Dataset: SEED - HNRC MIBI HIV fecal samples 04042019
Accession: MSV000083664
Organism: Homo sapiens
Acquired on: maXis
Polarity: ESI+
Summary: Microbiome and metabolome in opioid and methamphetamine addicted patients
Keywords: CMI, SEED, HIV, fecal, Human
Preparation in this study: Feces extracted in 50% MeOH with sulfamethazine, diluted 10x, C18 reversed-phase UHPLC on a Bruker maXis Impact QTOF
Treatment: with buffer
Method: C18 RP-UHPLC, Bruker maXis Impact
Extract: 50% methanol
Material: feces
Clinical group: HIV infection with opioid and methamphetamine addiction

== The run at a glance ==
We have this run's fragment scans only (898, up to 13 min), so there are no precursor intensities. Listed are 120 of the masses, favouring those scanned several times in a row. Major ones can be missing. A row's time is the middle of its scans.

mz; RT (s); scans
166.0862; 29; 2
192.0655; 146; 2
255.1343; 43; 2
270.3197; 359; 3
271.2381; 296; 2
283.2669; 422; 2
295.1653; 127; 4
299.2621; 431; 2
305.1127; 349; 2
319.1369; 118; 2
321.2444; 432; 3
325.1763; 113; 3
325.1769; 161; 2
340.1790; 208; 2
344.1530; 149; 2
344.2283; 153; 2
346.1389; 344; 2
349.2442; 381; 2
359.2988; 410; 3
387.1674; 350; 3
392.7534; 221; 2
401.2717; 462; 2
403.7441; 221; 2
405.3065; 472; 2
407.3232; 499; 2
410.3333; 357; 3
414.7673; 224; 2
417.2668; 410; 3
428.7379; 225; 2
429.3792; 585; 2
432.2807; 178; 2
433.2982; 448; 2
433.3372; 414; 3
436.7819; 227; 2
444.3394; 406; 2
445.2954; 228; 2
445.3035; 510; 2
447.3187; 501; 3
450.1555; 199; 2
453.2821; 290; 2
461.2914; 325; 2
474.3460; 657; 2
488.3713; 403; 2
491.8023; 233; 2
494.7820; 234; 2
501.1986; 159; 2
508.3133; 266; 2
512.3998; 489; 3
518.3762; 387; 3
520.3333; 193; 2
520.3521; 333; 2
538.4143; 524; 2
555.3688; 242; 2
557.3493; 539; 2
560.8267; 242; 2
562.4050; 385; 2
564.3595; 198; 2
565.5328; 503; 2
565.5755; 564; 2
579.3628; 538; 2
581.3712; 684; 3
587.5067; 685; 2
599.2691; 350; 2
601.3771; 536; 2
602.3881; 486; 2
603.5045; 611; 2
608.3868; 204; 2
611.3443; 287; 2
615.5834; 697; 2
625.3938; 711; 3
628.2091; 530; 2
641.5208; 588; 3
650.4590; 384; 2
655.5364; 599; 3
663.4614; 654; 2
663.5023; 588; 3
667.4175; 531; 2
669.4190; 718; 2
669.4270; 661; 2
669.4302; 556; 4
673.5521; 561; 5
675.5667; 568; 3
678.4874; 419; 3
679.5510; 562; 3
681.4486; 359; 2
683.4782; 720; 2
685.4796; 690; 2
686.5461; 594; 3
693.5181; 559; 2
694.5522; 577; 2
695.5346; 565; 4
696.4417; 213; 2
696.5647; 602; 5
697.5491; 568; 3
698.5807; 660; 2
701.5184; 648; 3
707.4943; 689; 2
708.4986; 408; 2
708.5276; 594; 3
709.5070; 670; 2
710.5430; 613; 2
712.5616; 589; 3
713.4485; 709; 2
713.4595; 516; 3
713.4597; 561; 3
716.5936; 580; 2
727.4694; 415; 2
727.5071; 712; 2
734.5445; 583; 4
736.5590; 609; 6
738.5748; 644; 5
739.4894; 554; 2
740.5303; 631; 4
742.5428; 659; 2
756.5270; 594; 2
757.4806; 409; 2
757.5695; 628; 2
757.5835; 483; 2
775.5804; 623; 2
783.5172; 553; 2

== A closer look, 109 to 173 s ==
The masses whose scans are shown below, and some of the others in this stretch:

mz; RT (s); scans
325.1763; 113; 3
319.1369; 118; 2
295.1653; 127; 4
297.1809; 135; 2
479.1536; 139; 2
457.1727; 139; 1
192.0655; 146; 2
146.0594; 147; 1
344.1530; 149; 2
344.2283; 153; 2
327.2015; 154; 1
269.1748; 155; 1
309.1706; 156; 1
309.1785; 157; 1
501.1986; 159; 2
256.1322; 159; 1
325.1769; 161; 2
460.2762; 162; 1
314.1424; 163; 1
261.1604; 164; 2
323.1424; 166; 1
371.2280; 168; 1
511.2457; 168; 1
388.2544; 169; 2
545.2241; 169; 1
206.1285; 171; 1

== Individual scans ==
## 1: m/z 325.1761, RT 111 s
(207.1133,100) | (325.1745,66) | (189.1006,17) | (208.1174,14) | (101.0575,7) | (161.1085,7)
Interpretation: Tentative composition C16H25N2O5+. This scan alone may not settle the call.
Fragment ions: 161.1085 = C10H13N2+ | 189.1006 = C11H13N2O+ | 207.1133 = C11H15N2O2+ | 325.1745 = C16H25N2O5+ (precursor)

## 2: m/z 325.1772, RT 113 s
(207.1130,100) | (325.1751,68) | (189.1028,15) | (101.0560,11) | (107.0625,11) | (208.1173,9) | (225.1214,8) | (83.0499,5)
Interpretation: Tentative composition C16H25N2O5+. This scan alone may not settle the call.
Fragment ions: 83.0499 = C5H7O+ | 189.1028 = C11H13N2O+ | 207.1130 = C11H15N2O2+ | 225.1214 = C11H17N2O3+ | 325.1751 = C16H25N2O5+ (precursor)

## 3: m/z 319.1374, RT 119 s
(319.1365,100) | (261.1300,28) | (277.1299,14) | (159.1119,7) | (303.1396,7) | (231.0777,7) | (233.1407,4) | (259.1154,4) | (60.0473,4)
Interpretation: Tentative composition C12H24NaO8+.
Fragment ions: 233.1407 = C11H21O5+ loss of CH3NaO3 | 259.1154 = C10H20NaO6+ loss of C2H4O2 | 261.1300 = C10H22NaO6+ loss of C2H2O2 | 277.1299 = C12H21O7+ | 319.1365 = C12H24NaO8+ (precursor)

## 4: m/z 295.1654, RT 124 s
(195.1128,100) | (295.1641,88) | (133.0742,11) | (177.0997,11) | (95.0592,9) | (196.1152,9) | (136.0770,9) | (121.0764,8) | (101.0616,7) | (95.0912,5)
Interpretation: C15H23N2O4+; most likely C15H22N2O4 as [M+H]+. No structure assigned.
Fragment ions: 95.0592 = C5H7N2+ | 101.0616 = C5H9O2+ | 121.0764 = C7H9N2+ | 136.0770 = C8H10NO+ | 195.1128 = C10H15N2O2+ | 295.1641 = C15H23N2O4+ (precursor)

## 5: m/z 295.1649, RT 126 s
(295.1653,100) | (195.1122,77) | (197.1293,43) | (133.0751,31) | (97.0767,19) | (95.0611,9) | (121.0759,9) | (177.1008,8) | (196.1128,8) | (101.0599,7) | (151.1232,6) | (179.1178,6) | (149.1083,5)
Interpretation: Tentative composition C15H23N2O4+. This scan alone may not settle the call.
Fragment ions: 95.0611 = C5H7N2+ | 97.0767 = C5H9N2+ | 101.0599 = C5H9O2+ | 121.0759 = C7H9N2+ | 133.0751 = C8H9N2+ | 149.1083 = C9H13N2+ | 151.1232 = C9H15N2+ | 177.1008 = C10H13N2O+ | 179.1178 = C10H15N2O+ | 195.1122 = C10H15N2O2+ | 197.1293 = C10H17N2O2+ loss of C5H6O2 | 295.1653 = C15H23N2O4+ (precursor)

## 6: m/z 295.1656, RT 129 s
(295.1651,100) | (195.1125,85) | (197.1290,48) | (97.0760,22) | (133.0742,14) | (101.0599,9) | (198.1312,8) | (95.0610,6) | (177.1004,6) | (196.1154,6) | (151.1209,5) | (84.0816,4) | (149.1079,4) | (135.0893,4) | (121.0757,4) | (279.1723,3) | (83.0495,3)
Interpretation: Tentative composition C15H23N2O4+. This scan alone may not settle the call.
Fragment ions: 84.0816 = C5H10N+ | 95.0610 = C5H7N2+ | 97.0760 = C5H9N2+ | 101.0599 = C5H9O2+ | 121.0757 = C7H9N2+ | 149.1079 = C9H13N2+ | 195.1125 = C10H15N2O2+ | 197.1290 = C10H17N2O2+ loss of C5H6O2 | 295.1651 = C15H23N2O4+ (precursor)

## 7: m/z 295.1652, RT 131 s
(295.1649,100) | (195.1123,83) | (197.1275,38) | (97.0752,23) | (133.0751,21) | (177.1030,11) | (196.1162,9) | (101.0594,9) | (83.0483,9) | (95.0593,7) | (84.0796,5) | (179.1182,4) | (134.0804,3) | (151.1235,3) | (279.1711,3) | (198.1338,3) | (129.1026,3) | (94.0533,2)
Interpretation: Tentative composition C15H23N2O4+. This scan alone may not settle the call.
Fragment ions: 83.0483 = C5H7O+ | 84.0796 = C5H10N+ | 95.0593 = C5H7N2+ | 97.0752 = C5H9N2+ | 101.0594 = C5H9O2+ | 133.0751 = C8H9N2+ | 177.1030 = C10H13N2O+ | 179.1182 = C10H15N2O+ | 195.1123 = C10H15N2O2+ | 197.1275 = C10H17N2O2+ loss of C5H6O2 | 295.1649 = C15H23N2O4+ (precursor)

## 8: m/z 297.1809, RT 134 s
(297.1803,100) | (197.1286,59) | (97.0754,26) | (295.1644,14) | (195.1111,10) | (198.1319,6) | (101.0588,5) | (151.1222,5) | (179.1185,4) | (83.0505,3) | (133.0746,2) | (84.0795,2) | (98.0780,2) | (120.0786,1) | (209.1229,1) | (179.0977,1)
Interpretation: Tentative composition C15H25N2O4+.
Fragment ions: 83.0505 = C5H7O+ | 97.0754 = C5H9N2+ | 101.0588 = C5H9O2+ | 151.1222 = C9H15N2+ | 179.1185 = C10H15N2O+ | 195.1111 = C10H15N2O2+ | 197.1286 = C10H17N2O2+ | 297.1803 = C15H25N2O4+ (precursor)

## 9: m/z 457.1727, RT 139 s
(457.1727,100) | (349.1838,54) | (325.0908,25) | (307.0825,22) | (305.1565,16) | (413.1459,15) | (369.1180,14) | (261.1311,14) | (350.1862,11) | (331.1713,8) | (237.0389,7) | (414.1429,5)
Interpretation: Likely O=S(=O)(O)CCOCCOCCOCCOCCOCCOCCOCCO (C16H34O11S, [M+Na]+). This scan alone may not settle the call.
Fragment ions: 331.1713 = C14H28NaO7+ | 457.1727 = C16H34NaO11S+ (precursor)
Ranked candidates for C16H34O11S [M+Na]+: O=S(=O)(O)CCOCCOCCOCCOCCOCCOCCOCCO (0.70) | not listed (0.30)

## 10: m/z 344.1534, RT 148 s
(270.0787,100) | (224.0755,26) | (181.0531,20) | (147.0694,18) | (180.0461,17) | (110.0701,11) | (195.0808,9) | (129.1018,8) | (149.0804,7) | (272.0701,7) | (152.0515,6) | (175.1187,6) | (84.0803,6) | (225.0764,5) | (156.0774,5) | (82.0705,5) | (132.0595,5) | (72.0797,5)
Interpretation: Tentative composition C16H26NO5S+.
Fragment ions: 72.0797 = C4H10N+ | 84.0803 = C5H10N+ | 149.0804 = C6H13O4+ | 181.0531 = C6H13O4S+ | 195.0808 = C14H11O+ | 224.0755 = C11H14NO2S+ | 270.0787 = C12H16NO4S+ loss of C4H10O

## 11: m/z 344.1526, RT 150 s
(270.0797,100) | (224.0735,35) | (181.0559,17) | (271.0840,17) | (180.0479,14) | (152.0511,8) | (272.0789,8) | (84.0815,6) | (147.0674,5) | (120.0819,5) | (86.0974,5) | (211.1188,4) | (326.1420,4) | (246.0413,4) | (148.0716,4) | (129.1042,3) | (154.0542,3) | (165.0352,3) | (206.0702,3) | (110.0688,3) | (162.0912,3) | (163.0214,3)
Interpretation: Tentative composition C16H26NO5S+.
Fragment ions: 84.0815 = C5H10N+ | 86.0974 = C5H12N+ | 120.0819 = C8H10N+ | 152.0511 = C11H6N+ | 180.0479 = C9H10NOS+ | 224.0735 = C11H14NO2S+ | 270.0797 = C12H16NO4S+ loss of C4H10O | 326.1420 = C16H24NO4S+ loss of H2O

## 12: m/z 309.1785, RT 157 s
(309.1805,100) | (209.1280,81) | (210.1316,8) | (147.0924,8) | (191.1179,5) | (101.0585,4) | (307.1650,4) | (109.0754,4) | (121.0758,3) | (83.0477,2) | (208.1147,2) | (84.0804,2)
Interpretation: Tentative composition C16H25N2O4+.
Fragment ions: 101.0585 = C5H9O2+ | 109.0754 = C6H9N2+ | 147.0924 = C9H11N2+ | 191.1179 = C11H15N2O+ | 209.1280 = C11H17N2O2+ | 309.1805 = C16H25N2O4+ (precursor)

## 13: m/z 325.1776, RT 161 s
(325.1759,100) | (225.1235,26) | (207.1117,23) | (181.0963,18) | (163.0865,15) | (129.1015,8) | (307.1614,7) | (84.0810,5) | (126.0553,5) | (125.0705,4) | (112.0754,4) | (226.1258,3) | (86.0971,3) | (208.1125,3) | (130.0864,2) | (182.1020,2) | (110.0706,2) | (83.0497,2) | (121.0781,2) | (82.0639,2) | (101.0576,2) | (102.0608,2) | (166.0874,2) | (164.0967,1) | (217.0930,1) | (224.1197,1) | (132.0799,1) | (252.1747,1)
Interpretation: C16H25N2O5+; most likely C16H24N2O5 as [M+H]+. No structure assigned. This scan alone may not settle the call.
Fragment ions: 82.0639 = C5H8N+ | 83.0497 = C5H7O+ | 84.0810 = C5H10N+ | 86.0971 = C5H12N+ | 112.0754 = C6H10NO+ | 125.0705 = C6H9N2O+ | 126.0553 = C6H8NO2+ | 129.1015 = C6H13N2O+ | 130.0864 = C6H12NO2+ | 132.0799 = C9H10N+ | 163.0865 = C9H11N2O+ | 166.0874 = C9H12NO2+ | 181.0963 = C9H13N2O2+ | 207.1117 = C11H15N2O2+ | 225.1235 = C11H17N2O3+ | 325.1759 = C16H25N2O5+ (precursor)

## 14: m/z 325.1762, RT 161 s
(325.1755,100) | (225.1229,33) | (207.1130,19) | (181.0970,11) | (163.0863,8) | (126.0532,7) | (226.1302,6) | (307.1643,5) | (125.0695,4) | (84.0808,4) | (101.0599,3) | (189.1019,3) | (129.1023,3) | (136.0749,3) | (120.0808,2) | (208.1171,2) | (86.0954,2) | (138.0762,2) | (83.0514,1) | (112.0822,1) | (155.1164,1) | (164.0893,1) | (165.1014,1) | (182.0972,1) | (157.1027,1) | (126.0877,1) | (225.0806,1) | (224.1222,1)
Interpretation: C16H25N2O5+; most likely C16H24N2O5 as [M+H]+. No structure assigned. This scan alone may not settle the call.
Fragment ions: 84.0808 = C5H10N+ | 86.0954 = C5H12N+ | 101.0599 = C5H9O2+ | 120.0808 = C8H10N+ | 125.0695 = C6H9N2O+ | 126.0532 = C6H8NO2+ | 129.1023 = C6H13N2O+ | 136.0749 = C8H10NO+ | 138.0762 = C4H12NO4+ | 163.0863 = C9H11N2O+ | 181.0970 = C9H13N2O2+ | 189.1019 = C11H13N2O+ | 207.1130 = C11H15N2O2+ | 225.1229 = C11H17N2O3+ | 307.1643 = C16H23N2O4+ loss of H2O | 325.1755 = C16H25N2O5+ (precursor)

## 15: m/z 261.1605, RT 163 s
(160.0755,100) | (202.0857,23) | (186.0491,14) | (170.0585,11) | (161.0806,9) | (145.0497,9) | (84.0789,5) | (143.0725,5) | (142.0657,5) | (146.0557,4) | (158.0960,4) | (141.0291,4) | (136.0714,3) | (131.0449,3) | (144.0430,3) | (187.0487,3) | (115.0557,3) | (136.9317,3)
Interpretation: [M]+ of C15H21N2O2; best candidate, uncertain: COC(=O)C(Cc1c[nH]c2ccccc12)[N+](C)(C)C.
Fragment ions: 142.0657 = C10H8N+ | 160.0755 = C10H10NO+ | 202.0857 = C12H12NO2+ loss of C3H9N
Ranked candidates for C15H21N2O2 [M]+: COC(=O)C(Cc1c[nH]c2ccccc12)[N+](C)(C)C (0.53) | not listed (0.47)

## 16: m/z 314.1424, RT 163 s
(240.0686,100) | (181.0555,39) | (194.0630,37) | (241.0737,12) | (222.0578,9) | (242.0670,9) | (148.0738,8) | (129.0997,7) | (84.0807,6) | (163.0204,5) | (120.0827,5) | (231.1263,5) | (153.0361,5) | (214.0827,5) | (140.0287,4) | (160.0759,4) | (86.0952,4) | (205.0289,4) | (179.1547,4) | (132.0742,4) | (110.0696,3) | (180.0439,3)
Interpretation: C15H24NO4S+; most likely C15H23NO4S as [M+H]+. No structure assigned.
Fragment ions: 84.0807 = C5H10N+ | 86.0952 = C5H12N+ | 153.0361 = C8H9OS+ | 160.0759 = C10H10NO+ | 163.0204 = C9H7OS+ | 194.0630 = C10H12NOS+ | 240.0686 = C11H14NO3S+ loss of C4H10O

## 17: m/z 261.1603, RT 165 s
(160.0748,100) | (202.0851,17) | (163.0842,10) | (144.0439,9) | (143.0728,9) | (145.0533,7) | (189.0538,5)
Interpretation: [M]+ of C15H21N2O2; best candidate, uncertain: COC(=O)C(Cc1c[nH]c2ccccc12)[N+](C)(C)C.
Fragment ions: 144.0439 = C9H6NO+ | 160.0748 = C10H10NO+ | 202.0851 = C12H12NO2+ loss of C3H9N
Ranked candidates for C15H21N2O2 [M]+: COC(=O)C(Cc1c[nH]c2ccccc12)[N+](C)(C)C (0.53) | not listed (0.47)

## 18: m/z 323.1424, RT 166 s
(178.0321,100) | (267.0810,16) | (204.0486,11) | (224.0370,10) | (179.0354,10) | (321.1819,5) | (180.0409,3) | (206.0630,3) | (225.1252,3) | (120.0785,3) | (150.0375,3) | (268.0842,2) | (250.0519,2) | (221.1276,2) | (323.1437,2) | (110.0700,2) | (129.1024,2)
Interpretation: C16H23N2O3S+; most likely C16H22N2O3S as [M+H]+. No structure assigned.
Fragment ions: 178.0321 = C9H8NOS+ | 204.0486 = C11H10NOS+ | 224.0370 = C10H10NO3S+ loss of C6H13N | 267.0810 = C12H15N2O3S+ loss of C4H8 | 323.1437 = C16H23N2O3S+ (precursor)

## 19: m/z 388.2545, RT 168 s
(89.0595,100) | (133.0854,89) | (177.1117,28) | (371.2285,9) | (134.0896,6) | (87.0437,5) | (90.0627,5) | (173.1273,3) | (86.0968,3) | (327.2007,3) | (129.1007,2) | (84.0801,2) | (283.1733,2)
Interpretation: Likely Octaethylene glycol, OCCOCCOCCOCCOCCOCCOCCOCCO (C16H34O9, [M+NH4]+).
Fragment ions: 87.0437 = C4H7O2+ | 89.0595 = C4H9O2+ from *CCOCCO | 133.0854 = C6H13O3+ from *CCOCCOCCO | 177.1117 = C8H17O4+ from *CCOCCOCCOCCO | 371.2285 = C16H35O9+ loss of NH3
Ranked candidates for C16H34O9 [M+NH4]+: Octaethylene glycol, OCCOCCOCCOCCOCCOCCOCCOCCO (0.88) | not listed (0.12)

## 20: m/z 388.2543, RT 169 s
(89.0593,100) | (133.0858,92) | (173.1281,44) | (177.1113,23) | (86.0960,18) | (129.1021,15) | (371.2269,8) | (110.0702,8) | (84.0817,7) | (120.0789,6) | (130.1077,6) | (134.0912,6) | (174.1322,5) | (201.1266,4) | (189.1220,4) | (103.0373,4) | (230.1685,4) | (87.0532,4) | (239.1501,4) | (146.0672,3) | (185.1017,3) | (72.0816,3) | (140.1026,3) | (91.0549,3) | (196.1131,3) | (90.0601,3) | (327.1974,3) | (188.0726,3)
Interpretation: [M+NH4]+ of C16H34O9; best candidate, uncertain: Octaethylene glycol, OCCOCCOCCOCCOCCOCCOCCOCCO. This scan alone may not settle the call.
Fragment ions: 89.0593 = C4H9O2+ | 133.0858 = C6H13O3+ | 177.1113 = C8H17O4+ | 201.1266 = C14H17O+ | 371.2269 = C16H35O9+ loss of NH3
Ranked candidates for C16H34O9 [M+NH4]+: Octaethylene glycol, OCCOCCOCCOCCOCCOCCOCCOCCO (0.65) | not listed (0.35)

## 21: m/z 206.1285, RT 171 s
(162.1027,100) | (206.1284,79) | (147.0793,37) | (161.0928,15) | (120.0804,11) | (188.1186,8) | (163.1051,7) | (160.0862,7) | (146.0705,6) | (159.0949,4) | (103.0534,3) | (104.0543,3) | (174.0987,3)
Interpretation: [M+H]+ of C11H15N3O; best candidate, uncertain: 2-(2-amino-5,6-dimethylbenzimidazol-1-yl)ethanol, Cc1cc2nc(N)n(CCO)c2cc1C.
Fragment ions: 120.0804 = C8H10N+ loss of C3H6N2O | 146.0705 = C8H8N3+ loss of C3H8O | 160.0862 = C9H10N3+ loss of C2H6O | 162.1027 = C9H12N3+ loss of C2H4O | 188.1186 = C11H14N3+ loss of H2O | 206.1284 = C11H16N3O+ (precursor)
Ranked candidates for C11H15N3O [M+H]+: 2-(2-amino-5,6-dimethylbenzimidazol-1-yl)ethanol, Cc1cc2nc(N)n(CCO)c2cc1C (0.68) | not listed (0.32)

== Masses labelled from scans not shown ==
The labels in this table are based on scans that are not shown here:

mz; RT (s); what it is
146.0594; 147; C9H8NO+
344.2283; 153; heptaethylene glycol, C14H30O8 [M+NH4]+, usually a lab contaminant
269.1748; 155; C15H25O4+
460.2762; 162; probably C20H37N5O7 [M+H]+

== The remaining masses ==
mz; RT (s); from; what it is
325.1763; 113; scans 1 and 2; tentatively C16H25N2O5+
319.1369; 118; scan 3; tentatively C12H24NaO8+
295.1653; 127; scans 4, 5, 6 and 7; probably C15H22N2O4 [M+H]+
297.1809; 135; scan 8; tentatively C15H25N2O4+
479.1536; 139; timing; probably [M+2Na-H]+ of the molecule that gives 457.1727 (likely O=S(=O)(O)CCOCCOCCOCCOCCOCCOCCOCCO), usually a lab contaminant
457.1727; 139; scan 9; likely O=S(=O)(O)CCOCCOCCOCCOCCOCCOCCOCCO, C16H34O11S [M+Na]+, usually a lab contaminant
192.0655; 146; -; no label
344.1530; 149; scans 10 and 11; tentatively C16H26NO5S+
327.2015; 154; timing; probably [M+H]+ of the molecule that gives 344.2283 (heptaethylene glycol), usually a lab contaminant
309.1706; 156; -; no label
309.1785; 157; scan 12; tentatively C16H25N2O4+
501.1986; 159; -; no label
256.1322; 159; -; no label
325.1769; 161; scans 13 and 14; probably C16H24N2O5 [M+H]+
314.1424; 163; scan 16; probably C15H23NO4S [M+H]+
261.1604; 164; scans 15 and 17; tentatively COC(=O)C(Cc1c[nH]c2ccccc12)[N+](C)(C)C, C15H21N2O2 [M]+
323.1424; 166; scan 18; probably C16H22N2O3S [M+H]+
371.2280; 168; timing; probably [M+H]+ of the molecule that gives 388.2544 (likely Octaethylene glycol), usually a lab contaminant
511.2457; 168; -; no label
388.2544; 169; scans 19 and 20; likely Octaethylene glycol, C16H34O9 [M+NH4]+, usually a lab contaminant
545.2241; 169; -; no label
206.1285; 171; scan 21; tentatively 2-(2-amino-5,6-dimethylbenzimidazol-1-yl)ethanol, C11H15N3O [M+H]+

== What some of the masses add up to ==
- At 139 s, 2 masses probably come from one molecule, likely O=S(=O)(O)CCOCCOCCOCCOCCOCCOCCOCCO (C16H34O11S), usually a lab contaminant: 457.1727 [M+Na]+ and 479.1536 [M+2Na-H]+.
- At 153 s, 2 masses probably come from one molecule, heptaethylene glycol (C14H30O8), usually a lab contaminant: 344.2283 [M+NH4]+ and 327.2015 [M+H]+.
- At 169 s, 2 masses probably come from one molecule, likely Octaethylene glycol (C16H34O9), usually a lab contaminant: 388.2544 [M+NH4]+ and 371.2280 [M+H]+.